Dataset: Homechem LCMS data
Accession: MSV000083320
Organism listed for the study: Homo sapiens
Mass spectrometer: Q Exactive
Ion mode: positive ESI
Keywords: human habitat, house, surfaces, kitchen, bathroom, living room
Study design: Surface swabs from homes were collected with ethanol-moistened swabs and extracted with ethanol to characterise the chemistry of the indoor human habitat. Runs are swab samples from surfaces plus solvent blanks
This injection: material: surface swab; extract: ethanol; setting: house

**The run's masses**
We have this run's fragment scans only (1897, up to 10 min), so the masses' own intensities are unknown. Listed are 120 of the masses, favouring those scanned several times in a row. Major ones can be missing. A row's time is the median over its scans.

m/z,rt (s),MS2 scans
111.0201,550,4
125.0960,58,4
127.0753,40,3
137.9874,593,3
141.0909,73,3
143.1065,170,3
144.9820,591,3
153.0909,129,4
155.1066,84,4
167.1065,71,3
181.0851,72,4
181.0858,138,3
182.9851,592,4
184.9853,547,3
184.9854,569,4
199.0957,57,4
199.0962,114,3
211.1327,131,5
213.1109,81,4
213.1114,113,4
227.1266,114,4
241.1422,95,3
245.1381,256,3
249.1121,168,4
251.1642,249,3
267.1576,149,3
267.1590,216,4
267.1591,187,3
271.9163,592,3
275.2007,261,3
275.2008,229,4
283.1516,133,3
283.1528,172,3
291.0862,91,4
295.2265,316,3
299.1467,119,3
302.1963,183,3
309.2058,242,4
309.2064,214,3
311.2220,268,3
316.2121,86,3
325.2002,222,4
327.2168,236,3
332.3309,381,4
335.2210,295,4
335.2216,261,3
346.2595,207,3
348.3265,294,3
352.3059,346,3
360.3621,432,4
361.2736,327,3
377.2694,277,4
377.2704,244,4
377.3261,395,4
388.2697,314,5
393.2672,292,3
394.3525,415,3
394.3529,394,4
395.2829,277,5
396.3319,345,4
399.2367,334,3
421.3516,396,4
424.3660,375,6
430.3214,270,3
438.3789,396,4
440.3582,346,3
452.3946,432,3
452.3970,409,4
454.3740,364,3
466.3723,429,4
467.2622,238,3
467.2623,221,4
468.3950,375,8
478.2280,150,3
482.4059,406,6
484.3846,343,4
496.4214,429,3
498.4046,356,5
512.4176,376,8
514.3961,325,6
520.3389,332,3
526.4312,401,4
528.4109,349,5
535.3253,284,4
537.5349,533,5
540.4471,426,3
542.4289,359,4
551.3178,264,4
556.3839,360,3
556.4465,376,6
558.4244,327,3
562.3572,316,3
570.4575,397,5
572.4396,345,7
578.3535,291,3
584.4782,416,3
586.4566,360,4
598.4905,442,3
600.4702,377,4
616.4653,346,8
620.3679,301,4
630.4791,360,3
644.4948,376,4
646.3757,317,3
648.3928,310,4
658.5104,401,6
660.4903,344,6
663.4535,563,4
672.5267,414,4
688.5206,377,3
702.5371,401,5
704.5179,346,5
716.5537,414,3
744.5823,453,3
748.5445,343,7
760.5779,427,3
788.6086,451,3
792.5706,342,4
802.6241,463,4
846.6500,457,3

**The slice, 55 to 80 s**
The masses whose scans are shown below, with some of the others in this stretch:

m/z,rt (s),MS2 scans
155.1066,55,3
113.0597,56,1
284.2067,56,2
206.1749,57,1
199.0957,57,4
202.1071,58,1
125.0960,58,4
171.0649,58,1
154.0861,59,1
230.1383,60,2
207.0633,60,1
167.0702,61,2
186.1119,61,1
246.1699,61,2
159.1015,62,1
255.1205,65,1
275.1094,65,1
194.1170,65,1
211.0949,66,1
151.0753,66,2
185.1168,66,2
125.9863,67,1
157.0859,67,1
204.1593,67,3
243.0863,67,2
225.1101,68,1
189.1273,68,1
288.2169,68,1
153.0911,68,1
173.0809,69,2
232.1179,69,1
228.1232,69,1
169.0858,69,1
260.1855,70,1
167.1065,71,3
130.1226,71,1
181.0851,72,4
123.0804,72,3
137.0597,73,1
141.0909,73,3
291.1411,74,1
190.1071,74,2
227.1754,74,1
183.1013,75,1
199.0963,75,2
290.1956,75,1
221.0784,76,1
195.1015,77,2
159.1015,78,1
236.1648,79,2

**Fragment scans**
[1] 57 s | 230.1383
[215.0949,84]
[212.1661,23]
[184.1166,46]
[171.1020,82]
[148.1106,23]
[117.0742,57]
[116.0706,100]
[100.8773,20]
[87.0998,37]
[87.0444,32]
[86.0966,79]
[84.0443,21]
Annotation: Composition C11H20NO4+; not identified further. Confidence 1.00.
Peaks:
  171.1020 C9H15O3+ (C2H5NO lost)
  116.0706 C5H10NO2+ (C6H10O2 lost)
  87.0444 C4H7O2+ (C7H13NO2 lost)
  86.0966 C5H12N+ (C6H8O4 lost)
  84.0443 C4H6NO+ (C7H14O3 lost)

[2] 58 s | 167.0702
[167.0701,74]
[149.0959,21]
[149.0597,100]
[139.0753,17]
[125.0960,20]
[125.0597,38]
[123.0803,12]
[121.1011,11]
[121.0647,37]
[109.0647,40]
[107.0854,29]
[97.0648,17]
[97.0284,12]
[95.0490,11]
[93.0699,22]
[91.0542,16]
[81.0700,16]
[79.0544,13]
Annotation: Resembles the [M+H-H2O]+ spectrum of 3,4-dihydroxyphenylglycol (OCC(O)c1ccc(O)c(O)c1, m/z 153.0546); the precursor differs by +CH2. (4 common, 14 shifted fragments) Ion formula C9H11O3+. The link is tentative.
Peaks:
  167.0701 C9H11O3+ precursor
  149.0597 C9H9O2+ (H2O lost)
  139.0753 C8H11O2+ (CO lost)
  125.0597 C7H9O2+ (C2H2O lost)
  121.0647 C8H9O+ (CH2O2 lost)
  109.0647 C7H9O+ (C2H2O2 lost)
  97.0648 C6H9O+ (C3H2O2 lost)
  95.0490 C6H7O+ (C3H4O2 lost)
  93.0699 C7H9+ (C2H2O3 lost)
  81.0700 C6H9+ (C3H2O3 lost)
  79.0544 C6H7+ (C3H4O3 lost)

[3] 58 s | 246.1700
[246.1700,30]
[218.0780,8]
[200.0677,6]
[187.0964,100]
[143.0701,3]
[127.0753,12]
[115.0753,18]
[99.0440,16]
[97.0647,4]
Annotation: Likely formula C12H24NO4 ([M]+, ion C12H24NO4+). Confidence 0.90. Likely class: Organonitrogen compounds.
Peaks:
  246.1700 C12H24NO4+ precursor
  187.0964 C9H15O4+ (C3H9N lost)
  127.0753 C7H11O2+ (C5H13NO2 lost)
  115.0753 C6H11O2+ (C6H13NO2 lost)
  99.0440 C5H7O2+ (C7H17NO2 lost)

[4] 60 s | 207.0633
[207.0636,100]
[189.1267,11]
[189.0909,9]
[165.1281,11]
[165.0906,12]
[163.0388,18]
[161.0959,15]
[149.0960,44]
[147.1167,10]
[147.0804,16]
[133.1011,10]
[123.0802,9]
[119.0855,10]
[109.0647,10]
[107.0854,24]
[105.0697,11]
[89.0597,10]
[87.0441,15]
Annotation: Tentative composition C9H12NaO4+. Another ion of the same compound would help confirm this.

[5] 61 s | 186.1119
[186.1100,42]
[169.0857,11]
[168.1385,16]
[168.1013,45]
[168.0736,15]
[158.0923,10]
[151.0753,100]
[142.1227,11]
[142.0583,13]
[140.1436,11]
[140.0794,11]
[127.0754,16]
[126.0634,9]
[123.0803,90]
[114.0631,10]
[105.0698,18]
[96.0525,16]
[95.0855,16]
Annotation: Composition C9H16NO3+; not identified further. This scan alone may not settle the call. Confidence 0.98.
Peaks:
  169.0857 C9H13O3+ (NH3 lost)
  168.1013 C9H14NO2+ (H2O lost)
  151.0753 C9H11O2+ (H2O + NH3 lost)
  142.1227 C8H16NO+ (CO2 lost)
  127.0754 C7H11O2+ (C2H5NO lost)
  123.0803 C8H11O+ (CH5NO2 lost)
  105.0698 C8H9+
  95.0855 C7H11+ (C2H5NO3 lost)

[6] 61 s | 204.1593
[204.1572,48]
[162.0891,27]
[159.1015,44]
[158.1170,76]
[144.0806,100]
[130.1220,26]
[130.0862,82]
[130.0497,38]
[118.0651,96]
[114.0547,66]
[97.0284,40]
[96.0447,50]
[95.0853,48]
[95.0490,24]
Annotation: Tentative composition C10H22NO3+. Confidence 0.70.
Peaks:
  204.1572 C10H22NO3+ precursor
  159.1015 C8H15O3+ (C2H7N lost)
  158.1170 C8H16NO2+ (C2H6O lost)
  130.1220 C7H16NO+ (C3H6O2 lost)
  130.0862 C6H12NO2+ (C4H10O lost)
  97.0284 C5H5O2+
  96.0447 C5H6NO+
  95.0853 C7H11+
  95.0490 C6H7O+
Chance of each structure for C10H21NO3 [M+H]+:
  4-(2,2-diethoxyethyl)morpholine, CCOC(CN1CCOCC1)OCC 0.16
  not listed 0.84

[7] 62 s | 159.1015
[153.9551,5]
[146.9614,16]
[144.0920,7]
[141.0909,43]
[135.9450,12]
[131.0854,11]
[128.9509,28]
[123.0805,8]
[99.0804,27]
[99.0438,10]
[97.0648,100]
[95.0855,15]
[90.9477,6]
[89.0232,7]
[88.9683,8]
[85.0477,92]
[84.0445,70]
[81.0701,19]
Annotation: Likely formula C8H14O3 ([M+H]+, ion C8H15O3+).

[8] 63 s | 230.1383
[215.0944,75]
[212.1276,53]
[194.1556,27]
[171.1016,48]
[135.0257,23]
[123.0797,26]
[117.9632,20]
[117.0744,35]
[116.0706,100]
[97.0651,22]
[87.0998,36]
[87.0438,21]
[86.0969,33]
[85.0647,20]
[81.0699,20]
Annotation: Composition C11H20NO4+; not identified further. Confidence 0.98.
Peaks:
  212.1276 C11H18NO3+ (H2O lost)
  171.1016 C9H15O3+ (C2H5NO lost)
  123.0797 C8H11O+ (C3H9NO3 lost)
  116.0706 C5H10NO2+ (C6H10O2 lost)
  97.0651 C6H9O+ (C5H11NO3 lost)
  87.0438 C4H7O2+ (C7H13NO2 lost)
  86.0969 C5H12N+ (C6H8O4 lost)
  85.0647 C5H9O+ (C6H11NO3 lost)
  81.0699 C6H9+ (C5H11NO4 lost)

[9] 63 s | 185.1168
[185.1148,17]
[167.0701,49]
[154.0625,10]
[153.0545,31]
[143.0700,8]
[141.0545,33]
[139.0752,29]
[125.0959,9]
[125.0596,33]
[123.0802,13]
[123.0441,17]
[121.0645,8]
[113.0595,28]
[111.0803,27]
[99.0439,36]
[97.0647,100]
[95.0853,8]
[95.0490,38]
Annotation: Likely formula C10H16O3 ([M+H]+, ion C10H17O3+). Confidence 0.85.
Peaks:
  143.0700 C7H11O3+ (C3H6 lost)
  141.0545 C7H9O3+ (C3H8 lost)
  139.0752 C8H11O2+ (C2H6O lost)
  125.0959 C8H13O+ (C2H4O2 lost)
  125.0596 C7H9O2+ (C3H8O lost)
  123.0802 C8H11O+ (C2H6O2 lost)
  123.0441 C7H7O2+
  121.0645 C8H9O+
  113.0595 C6H9O2+ (C4H8O lost)
  111.0803 C7H11O+ (C3H6O2 lost)
  99.0439 C5H7O2+ (C5H10O lost)
  97.0647 C6H9O+ (C4H8O2 lost)
  95.0853 C7H11+ (C3H6O3 lost)
  95.0490 C6H7O+ (C4H10O2 lost)

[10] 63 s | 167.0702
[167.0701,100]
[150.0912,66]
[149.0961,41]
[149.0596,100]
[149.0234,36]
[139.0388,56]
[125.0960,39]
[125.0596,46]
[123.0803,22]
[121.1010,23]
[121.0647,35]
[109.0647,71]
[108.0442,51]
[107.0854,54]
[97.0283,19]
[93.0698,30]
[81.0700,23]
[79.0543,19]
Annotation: Likely formula C9H10O3 ([M+H]+, ion C9H11O3+). Confidence 0.80.
Peaks:
  167.0701 C9H11O3+ precursor
  149.0596 C9H9O2+ (H2O lost)
  139.0388 C7H7O3+ (C2H4 lost)
  125.0596 C7H9O2+ (C2H2O lost)
  123.0803 C8H11O+ (CO2 lost)
  121.0647 C8H9O+ (CH2O2 lost)
  109.0647 C7H9O+ (C2H2O2 lost)
  97.0283 C5H5O2+ (C4H6O lost)
  93.0698 C7H9+ (C2H2O3 lost)
  81.0700 C6H9+ (C3H2O3 lost)
  79.0543 C6H7+ (C3H4O3 lost)

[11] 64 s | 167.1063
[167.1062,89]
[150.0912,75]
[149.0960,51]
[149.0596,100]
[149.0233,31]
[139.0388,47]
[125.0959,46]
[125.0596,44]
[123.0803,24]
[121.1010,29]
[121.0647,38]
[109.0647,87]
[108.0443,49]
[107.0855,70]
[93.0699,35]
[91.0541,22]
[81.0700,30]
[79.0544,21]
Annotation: Elutes with scan 9, and the two masses fit one molecule, C10H16O3, as [M+H]+ there and [M+H-H2O]+ here. That would make the ion C10H15O2+.
Peaks:
  167.1062 C10H15O2+ precursor
  149.0960 C10H13O+ (H2O lost)
  125.0959 C8H13O+ (C2H2O lost)
  125.0596 C7H9O2+ (C3H6 lost)
  123.0803 C8H11O+ (C2H4O lost)
  121.1010 C9H13+ (CH2O2 lost)
  121.0647 C8H9O+ (C2H6O lost)
  109.0647 C7H9O+ (C3H6O lost)
  107.0855 C8H11+ (C2H4O2 lost)
  93.0699 C7H9+ (C3H6O2 lost)
  91.0541 C7H7+ (C3H8O2 lost)
  81.0700 C6H9+ (C4H6O2 lost)
  79.0544 C6H7+ (C4H8O2 lost)

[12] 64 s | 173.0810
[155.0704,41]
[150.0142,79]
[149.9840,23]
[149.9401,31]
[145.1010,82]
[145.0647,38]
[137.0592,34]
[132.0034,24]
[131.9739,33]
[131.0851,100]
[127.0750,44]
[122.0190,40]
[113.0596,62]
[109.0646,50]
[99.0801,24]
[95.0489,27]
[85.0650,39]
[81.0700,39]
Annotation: Likely formula C8H12O4 ([M+H]+, ion C8H13O4+).

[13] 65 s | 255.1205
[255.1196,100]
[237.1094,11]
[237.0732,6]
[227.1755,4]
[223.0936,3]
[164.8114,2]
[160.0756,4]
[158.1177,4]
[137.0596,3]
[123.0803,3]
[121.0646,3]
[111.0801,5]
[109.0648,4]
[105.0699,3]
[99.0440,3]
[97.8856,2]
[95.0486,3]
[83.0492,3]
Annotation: Tentative composition C11H20NaO5+. This scan alone may not settle the call. Confidence 0.83.
Peaks:
  255.1196 C11H20NaO5+ precursor
  237.1094 C11H18NaO4+ (H2O lost)
  223.0936 C10H16NaO4+ (CH4O lost)
  137.0596 C8H9O2+
  123.0803 C8H11O+
  121.0646 C8H9O+
  111.0801 C7H11O+ (C4H9NaO4 lost)
  109.0648 C7H9O+
  105.0699 C8H9+
  99.0440 C5H7O2+ (C6H13NaO3 lost)
  95.0486 C6H7O+
  83.0492 C5H7O+ (C6H13NaO4 lost)

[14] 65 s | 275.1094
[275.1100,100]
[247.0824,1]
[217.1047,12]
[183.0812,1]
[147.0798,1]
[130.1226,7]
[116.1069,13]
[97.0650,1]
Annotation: Tentative composition C10H20NaO7+. This scan alone may not settle the call.

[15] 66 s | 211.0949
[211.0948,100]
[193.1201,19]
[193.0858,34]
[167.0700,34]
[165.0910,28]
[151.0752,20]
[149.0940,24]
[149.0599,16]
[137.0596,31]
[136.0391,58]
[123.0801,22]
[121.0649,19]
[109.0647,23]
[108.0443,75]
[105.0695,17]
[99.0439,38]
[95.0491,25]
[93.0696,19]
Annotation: Tentative composition C9H16NaO4+. May be an in-source fragment. Confidence 0.71.
Peaks:
  211.0948 C9H16NaO4+ precursor
  151.0752 C9H11O2+
  149.0940 C8H14NaO+ (CH2O3 lost)
  137.0596 C8H9O2+
  123.0801 C8H11O+
  121.0649 C8H9O+
  109.0647 C7H9O+
  105.0695 C8H9+
  99.0439 C5H7O2+ (C4H9NaO2 lost)
  95.0491 C6H7O+
  93.0696 C7H9+

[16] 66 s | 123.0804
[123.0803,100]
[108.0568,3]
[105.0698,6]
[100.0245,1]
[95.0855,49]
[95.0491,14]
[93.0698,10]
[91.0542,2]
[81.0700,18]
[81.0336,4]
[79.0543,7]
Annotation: Composition C8H11O+; not identified further. Confidence 1.00.
Peaks:
  123.0803 C8H11O+ precursor
  105.0698 C8H9+ (H2O lost)
  95.0855 C7H11+ (CO lost)
  95.0491 C6H7O+ (C2H4 lost)
  93.0698 C7H9+ (CH2O lost)
  81.0700 C6H9+ (C2H2O lost)
  81.0336 C5H5O+ (C3H6 lost)
  79.0543 C6H7+ (C2H4O lost)

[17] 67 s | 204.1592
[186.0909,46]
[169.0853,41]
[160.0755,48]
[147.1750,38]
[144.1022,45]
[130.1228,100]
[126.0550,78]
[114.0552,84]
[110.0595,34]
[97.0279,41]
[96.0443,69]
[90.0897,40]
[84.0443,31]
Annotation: Tentative composition C10H22NO3+.

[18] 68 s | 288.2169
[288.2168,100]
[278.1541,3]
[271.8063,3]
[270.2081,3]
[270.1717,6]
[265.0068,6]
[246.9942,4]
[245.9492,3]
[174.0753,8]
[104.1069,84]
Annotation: Composition C15H30NO4+; not identified further. Confidence 0.96.
Peaks:
  288.2168 C15H30NO4+ precursor
  174.0753 C7H12NO4+ (C8H18 lost)
  104.1069 C5H14NO+ (C10H16O3 lost)

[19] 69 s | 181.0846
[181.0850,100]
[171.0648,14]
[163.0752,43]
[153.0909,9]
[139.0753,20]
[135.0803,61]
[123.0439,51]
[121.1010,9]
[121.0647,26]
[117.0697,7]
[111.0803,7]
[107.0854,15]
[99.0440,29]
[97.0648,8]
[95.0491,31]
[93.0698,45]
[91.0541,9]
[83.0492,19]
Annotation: Neutral losses: H2O to 163.0752, CO to 153.0909, CH2O2 to 135.0803, C2H2O3 to 107.0854. Low-mass fragments fit 135.0803 C9H11O+, 123.0439 C7H7O2+, 121.1010 C9H13+, 121.0647 C8H9O+, 117.0697 C9H9+, 111.0803 C7H11O+, 107.0854 C8H11+, 99.0440 C5H7O2+, 97.0648 C6H9O+, 95.0491 C6H7O+, 93.0698 C7H9+, 91.0541 C7H7+, 83.0492 C5H7O+. Formula: undetermined. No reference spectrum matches.

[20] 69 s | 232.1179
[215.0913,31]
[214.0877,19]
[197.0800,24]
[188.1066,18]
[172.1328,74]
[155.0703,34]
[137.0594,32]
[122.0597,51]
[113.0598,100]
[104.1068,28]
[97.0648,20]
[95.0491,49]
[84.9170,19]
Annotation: Composition C10H18NO5+; not identified further. Confidence 0.99.
Peaks:
  215.0913 C10H15O5+ (NH3 lost)
  197.0800 C10H13O4+ (H2O + NH3 lost)
  155.0703 C8H11O3+ (C2H7NO2 lost)
  137.0594 C8H9O2+
  113.0598 C6H9O2+ (C4H9NO3 lost)
  97.0648 C6H9O+ (C4H9NO4 lost)
  95.0491 C6H7O+ (C4H11NO4 lost)

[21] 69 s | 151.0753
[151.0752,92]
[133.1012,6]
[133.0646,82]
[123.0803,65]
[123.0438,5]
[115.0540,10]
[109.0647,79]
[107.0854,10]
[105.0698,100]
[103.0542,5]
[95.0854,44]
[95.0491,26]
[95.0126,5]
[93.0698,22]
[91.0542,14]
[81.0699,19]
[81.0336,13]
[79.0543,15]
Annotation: Composition C9H11O2+; not identified further. Confidence 1.00.
Peaks:
  151.0752 C9H11O2+ precursor
  133.0646 C9H9O+ (H2O lost)
  123.0803 C8H11O+ (CO lost)
  123.0438 C7H7O2+ (C2H4 lost)
  115.0540 C9H7+ (2 H2O lost)
  109.0647 C7H9O+ (C2H2O lost)
  107.0854 C8H11+ (CO2 lost)
  105.0698 C8H9+ (CH2O2 lost)
  103.0542 C8H7+ (CH4O2 lost)
  95.0854 C7H11+ (C2O2 lost)
  95.0491 C6H7O+ (C3H4O lost)
  95.0126 C5H3O2+ (C4H8 lost)
  93.0698 C7H9+ (C2H2O2 lost)
  91.0542 C7H7+ (C2H4O2 lost)
  81.0699 C6H9+ (C3H2O2 lost)
  81.0336 C5H5O+ (C4H6O lost)
  79.0543 C6H7+ (C3H4O2 lost)

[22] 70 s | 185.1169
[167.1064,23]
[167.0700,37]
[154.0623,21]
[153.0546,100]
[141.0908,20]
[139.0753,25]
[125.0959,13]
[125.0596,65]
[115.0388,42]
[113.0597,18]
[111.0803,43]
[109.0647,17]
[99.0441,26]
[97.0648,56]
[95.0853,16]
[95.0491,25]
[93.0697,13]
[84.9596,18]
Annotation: Likely formula C10H16O3 ([M+H]+, ion C10H17O3+). Confidence 0.86.
Peaks:
  167.1064 C10H15O2+ (H2O lost)
  141.0908 C8H13O2+ (C2H4O lost)
  139.0753 C8H11O2+ (C2H6O lost)
  125.0959 C8H13O+ (C2H4O2 lost)
  125.0596 C7H9O2+ (C3H8O lost)
  115.0388 C5H7O3+ (C5H10 lost)
  113.0597 C6H9O2+ (C4H8O lost)
  111.0803 C7H11O+ (C3H6O2 lost)
  109.0647 C7H9O+ (C3H8O2 lost)
  99.0441 C5H7O2+ (C5H10O lost)
  97.0648 C6H9O+ (C4H8O2 lost)
  95.0853 C7H11+ (C3H6O3 lost)
  95.0491 C6H7O+ (C4H10O2 lost)
  93.0697 C7H9+ (C3H8O3 lost)

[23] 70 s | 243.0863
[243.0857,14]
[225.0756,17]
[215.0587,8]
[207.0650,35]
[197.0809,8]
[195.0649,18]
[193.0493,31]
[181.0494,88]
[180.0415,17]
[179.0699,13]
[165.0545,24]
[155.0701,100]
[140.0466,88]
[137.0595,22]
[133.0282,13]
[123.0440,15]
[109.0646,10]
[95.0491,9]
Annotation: Likely formula C11H14O6 ([M+H]+, ion C11H15O6+). Confidence 1.00. Likely class: Organooxygen compounds.
Peaks:
  243.0857 C11H15O6+ precursor
  225.0756 C11H13O5+ (H2O lost)
  207.0650 C11H11O4+ (2 H2O lost)
  197.0809 C10H13O4+ (CH2O2 lost)
  195.0649 C10H11O4+ (CH4O2 lost)
  193.0493 C10H9O4+
  181.0494 C9H9O4+ (C2H6O2 lost)
  180.0415 C9H8O4+•
  179.0699 C10H11O3+ (CH2O2 + H2O lost)
  165.0545 C9H9O3+ (C2H6O3 lost)
  155.0701 C8H11O3+ (C3H4O3 lost)
  140.0466 C7H8O3+•
  137.0595 C8H9O2+ (C3H6O4 lost)
  133.0282 C8H5O2+
  123.0440 C7H7O2+ (C4H8O4 lost)
  109.0646 C7H9O+ (C4H6O5 lost)
  95.0491 C6H7O+ (C5H8O5 lost)
Chance of each structure for C11H14O6 [M+H]+:
  2,3-dihydroxy-1-(4-hydroxy-3,5-dimethoxyphenyl)propan-1-one, COc1cc(C(=O)C(O)CO)cc(OC)c1O 0.48
  methyl 2-hydroxy-2-(4-hydroxy-3,5-dimethoxyphenyl)acetate, COC(=O)C(O)c1cc(OC)c(O)c(OC)c1 0.04
  not listed 0.48

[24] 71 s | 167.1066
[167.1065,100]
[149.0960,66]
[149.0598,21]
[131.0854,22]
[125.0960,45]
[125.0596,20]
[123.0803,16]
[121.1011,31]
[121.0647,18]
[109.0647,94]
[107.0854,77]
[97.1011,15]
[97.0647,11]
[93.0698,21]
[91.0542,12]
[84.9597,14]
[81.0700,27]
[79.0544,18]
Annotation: Elutes with scan 9, and the two masses fit one molecule, C10H16O3, as [M+H]+ there and [M+H-H2O]+ here. So this ion is probably C10H15O2+.
Peaks:
  167.1065 C10H15O2+ precursor
  149.0960 C10H13O+ (H2O lost)
  131.0854 C10H11+ (2 H2O lost)
  125.0960 C8H13O+ (C2H2O lost)
  125.0596 C7H9O2+ (C3H6 lost)
  123.0803 C8H11O+ (C2H4O lost)
  121.1011 C9H13+ (CH2O2 lost)
  121.0647 C8H9O+ (C2H6O lost)
  109.0647 C7H9O+ (C3H6O lost)
  107.0854 C8H11+ (C2H4O2 lost)
  97.1011 C7H13+ (C3H2O2 lost)
  97.0647 C6H9O+ (C4H6O lost)
  93.0698 C7H9+ (C3H6O2 lost)
  91.0542 C7H7+ (C3H8O2 lost)
  81.0700 C6H9+ (C4H6O2 lost)
  79.0544 C6H7+ (C4H8O2 lost)

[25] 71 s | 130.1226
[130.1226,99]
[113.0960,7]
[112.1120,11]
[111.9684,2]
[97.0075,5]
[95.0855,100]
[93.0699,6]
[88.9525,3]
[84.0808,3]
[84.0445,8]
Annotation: Composition C7H16NO+; not identified further. Confidence 1.00.
Peaks:
  130.1226 C7H16NO+ precursor
  113.0960 C7H13O+ (NH3 lost)
  112.1120 C7H14N+ (H2O lost)
  95.0855 C7H11+ (H2O + NH3 lost)

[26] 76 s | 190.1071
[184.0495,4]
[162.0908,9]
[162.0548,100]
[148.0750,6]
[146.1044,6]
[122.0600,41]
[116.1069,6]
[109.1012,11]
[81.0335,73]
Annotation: Tentative composition C8H16NO4+. Confidence 0.80.
Peaks:
  122.0600 C7H8NO+
  116.1069 C6H14NO+ (C2H2O3 lost)
  81.0335 C5H5O+

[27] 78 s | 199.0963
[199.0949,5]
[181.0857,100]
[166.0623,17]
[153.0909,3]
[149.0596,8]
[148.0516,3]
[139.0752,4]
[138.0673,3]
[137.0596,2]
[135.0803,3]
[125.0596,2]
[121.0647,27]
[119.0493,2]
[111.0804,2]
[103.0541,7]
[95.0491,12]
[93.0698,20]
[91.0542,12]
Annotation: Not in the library, but it fragments like (3,5-dimethoxyphenyl)methan-1-ol (COc1cc(CO)cc(OC)c1) offset by +30.0106 = +CH2O. (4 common, 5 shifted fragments) Likely C10H14O4, observed as [M+H]+. The scaffold is a hypothesis.
Peaks:
  199.0949 C10H15O4+ precursor
  181.0857 C10H13O3+ (H2O lost)
  166.0623 C9H10O3+•
  153.0909 C9H13O2+ (CH2O2 lost)
  139.0752 C8H11O2+ (C2H4O2 lost)
  125.0596 C7H9O2+ (C3H6O2 lost)
  121.0647 C8H9O+ (C2H6O3 lost)
  95.0491 C6H7O+ (C4H8O3 lost)
  93.0698 C7H9+ (C3H6O4 lost)
  91.0542 C7H7+ (C3H8O4 lost)

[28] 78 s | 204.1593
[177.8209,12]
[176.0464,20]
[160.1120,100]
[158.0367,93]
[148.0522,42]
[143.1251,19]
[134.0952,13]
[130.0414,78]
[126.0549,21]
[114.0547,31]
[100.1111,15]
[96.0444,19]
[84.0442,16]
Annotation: Tentative composition C10H22NO3+.

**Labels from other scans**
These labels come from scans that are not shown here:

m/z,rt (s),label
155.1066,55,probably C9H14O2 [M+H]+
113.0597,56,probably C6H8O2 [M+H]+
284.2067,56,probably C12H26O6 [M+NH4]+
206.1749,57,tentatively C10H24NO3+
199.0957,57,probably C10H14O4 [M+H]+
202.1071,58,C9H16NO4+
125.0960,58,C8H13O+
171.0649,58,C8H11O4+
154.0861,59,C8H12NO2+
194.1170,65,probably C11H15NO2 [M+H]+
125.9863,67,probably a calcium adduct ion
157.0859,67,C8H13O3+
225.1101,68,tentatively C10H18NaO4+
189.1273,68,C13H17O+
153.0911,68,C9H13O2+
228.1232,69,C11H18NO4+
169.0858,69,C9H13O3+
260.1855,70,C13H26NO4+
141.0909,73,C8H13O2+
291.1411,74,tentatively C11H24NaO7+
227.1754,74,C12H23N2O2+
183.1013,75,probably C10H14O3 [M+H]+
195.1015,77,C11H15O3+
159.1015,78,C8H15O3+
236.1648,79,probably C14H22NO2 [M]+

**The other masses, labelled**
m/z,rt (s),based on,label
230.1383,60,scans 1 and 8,C11H20NO4+
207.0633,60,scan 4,tentatively C9H12NaO4+
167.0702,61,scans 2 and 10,probably C9H10O3 [M+H]+
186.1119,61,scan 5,probably C9H16NO3+
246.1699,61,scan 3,probably C12H24NO4 [M]+
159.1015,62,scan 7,probably C8H14O3 [M+H]+
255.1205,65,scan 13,tentatively C11H20NaO5+
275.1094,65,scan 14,tentatively C10H20NaO7+
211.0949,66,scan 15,tentatively C9H16NaO4+
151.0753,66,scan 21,C9H11O2+
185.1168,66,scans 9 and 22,probably C10H16O3 [M+H]+
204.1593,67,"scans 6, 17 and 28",tentatively C10H22NO3+
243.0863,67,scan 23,probably C11H14O6 [M+H]+
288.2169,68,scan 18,C15H30NO4+
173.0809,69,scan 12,probably C8H12O4 [M+H]+
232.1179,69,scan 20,C10H18NO5+
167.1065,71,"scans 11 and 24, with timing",probably [M+H-H2O]+ of the molecule that gives 185.1168 (C10H16O3)
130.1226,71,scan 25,C7H16NO+
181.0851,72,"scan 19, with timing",probably [M+H-H2O]+ of the molecule that gives 199.0963 (C10H14O4)
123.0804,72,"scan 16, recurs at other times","C8H11O+ (perhaps background, or a peak's tail)"
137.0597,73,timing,probably [M+H-2H2O]+ of the molecule that gives 173.0809 (C8H12O4)
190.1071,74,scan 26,tentatively C8H16NO4+
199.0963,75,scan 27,probably C10H14O4 [M+H]+
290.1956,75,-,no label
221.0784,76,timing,probably [M+Na]+ of the molecule that gives 199.0963 (C10H14O4)

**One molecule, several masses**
- At 66 s, 2 masses probably come from one molecule, C10H16O3: 185.1168 [M+H]+ and 167.1065 [M+H-H2O]+.
- At 69 s, 2 masses probably come from one molecule, C8H12O4: 173.0809 [M+H]+ and 137.0597 [M+H-2H2O]+.
- At 75 s, 3 masses probably come from one molecule, C10H14O4: 199.0963 [M+H]+, 221.0784 [M+Na]+ and 181.0851 [M+H-H2O]+.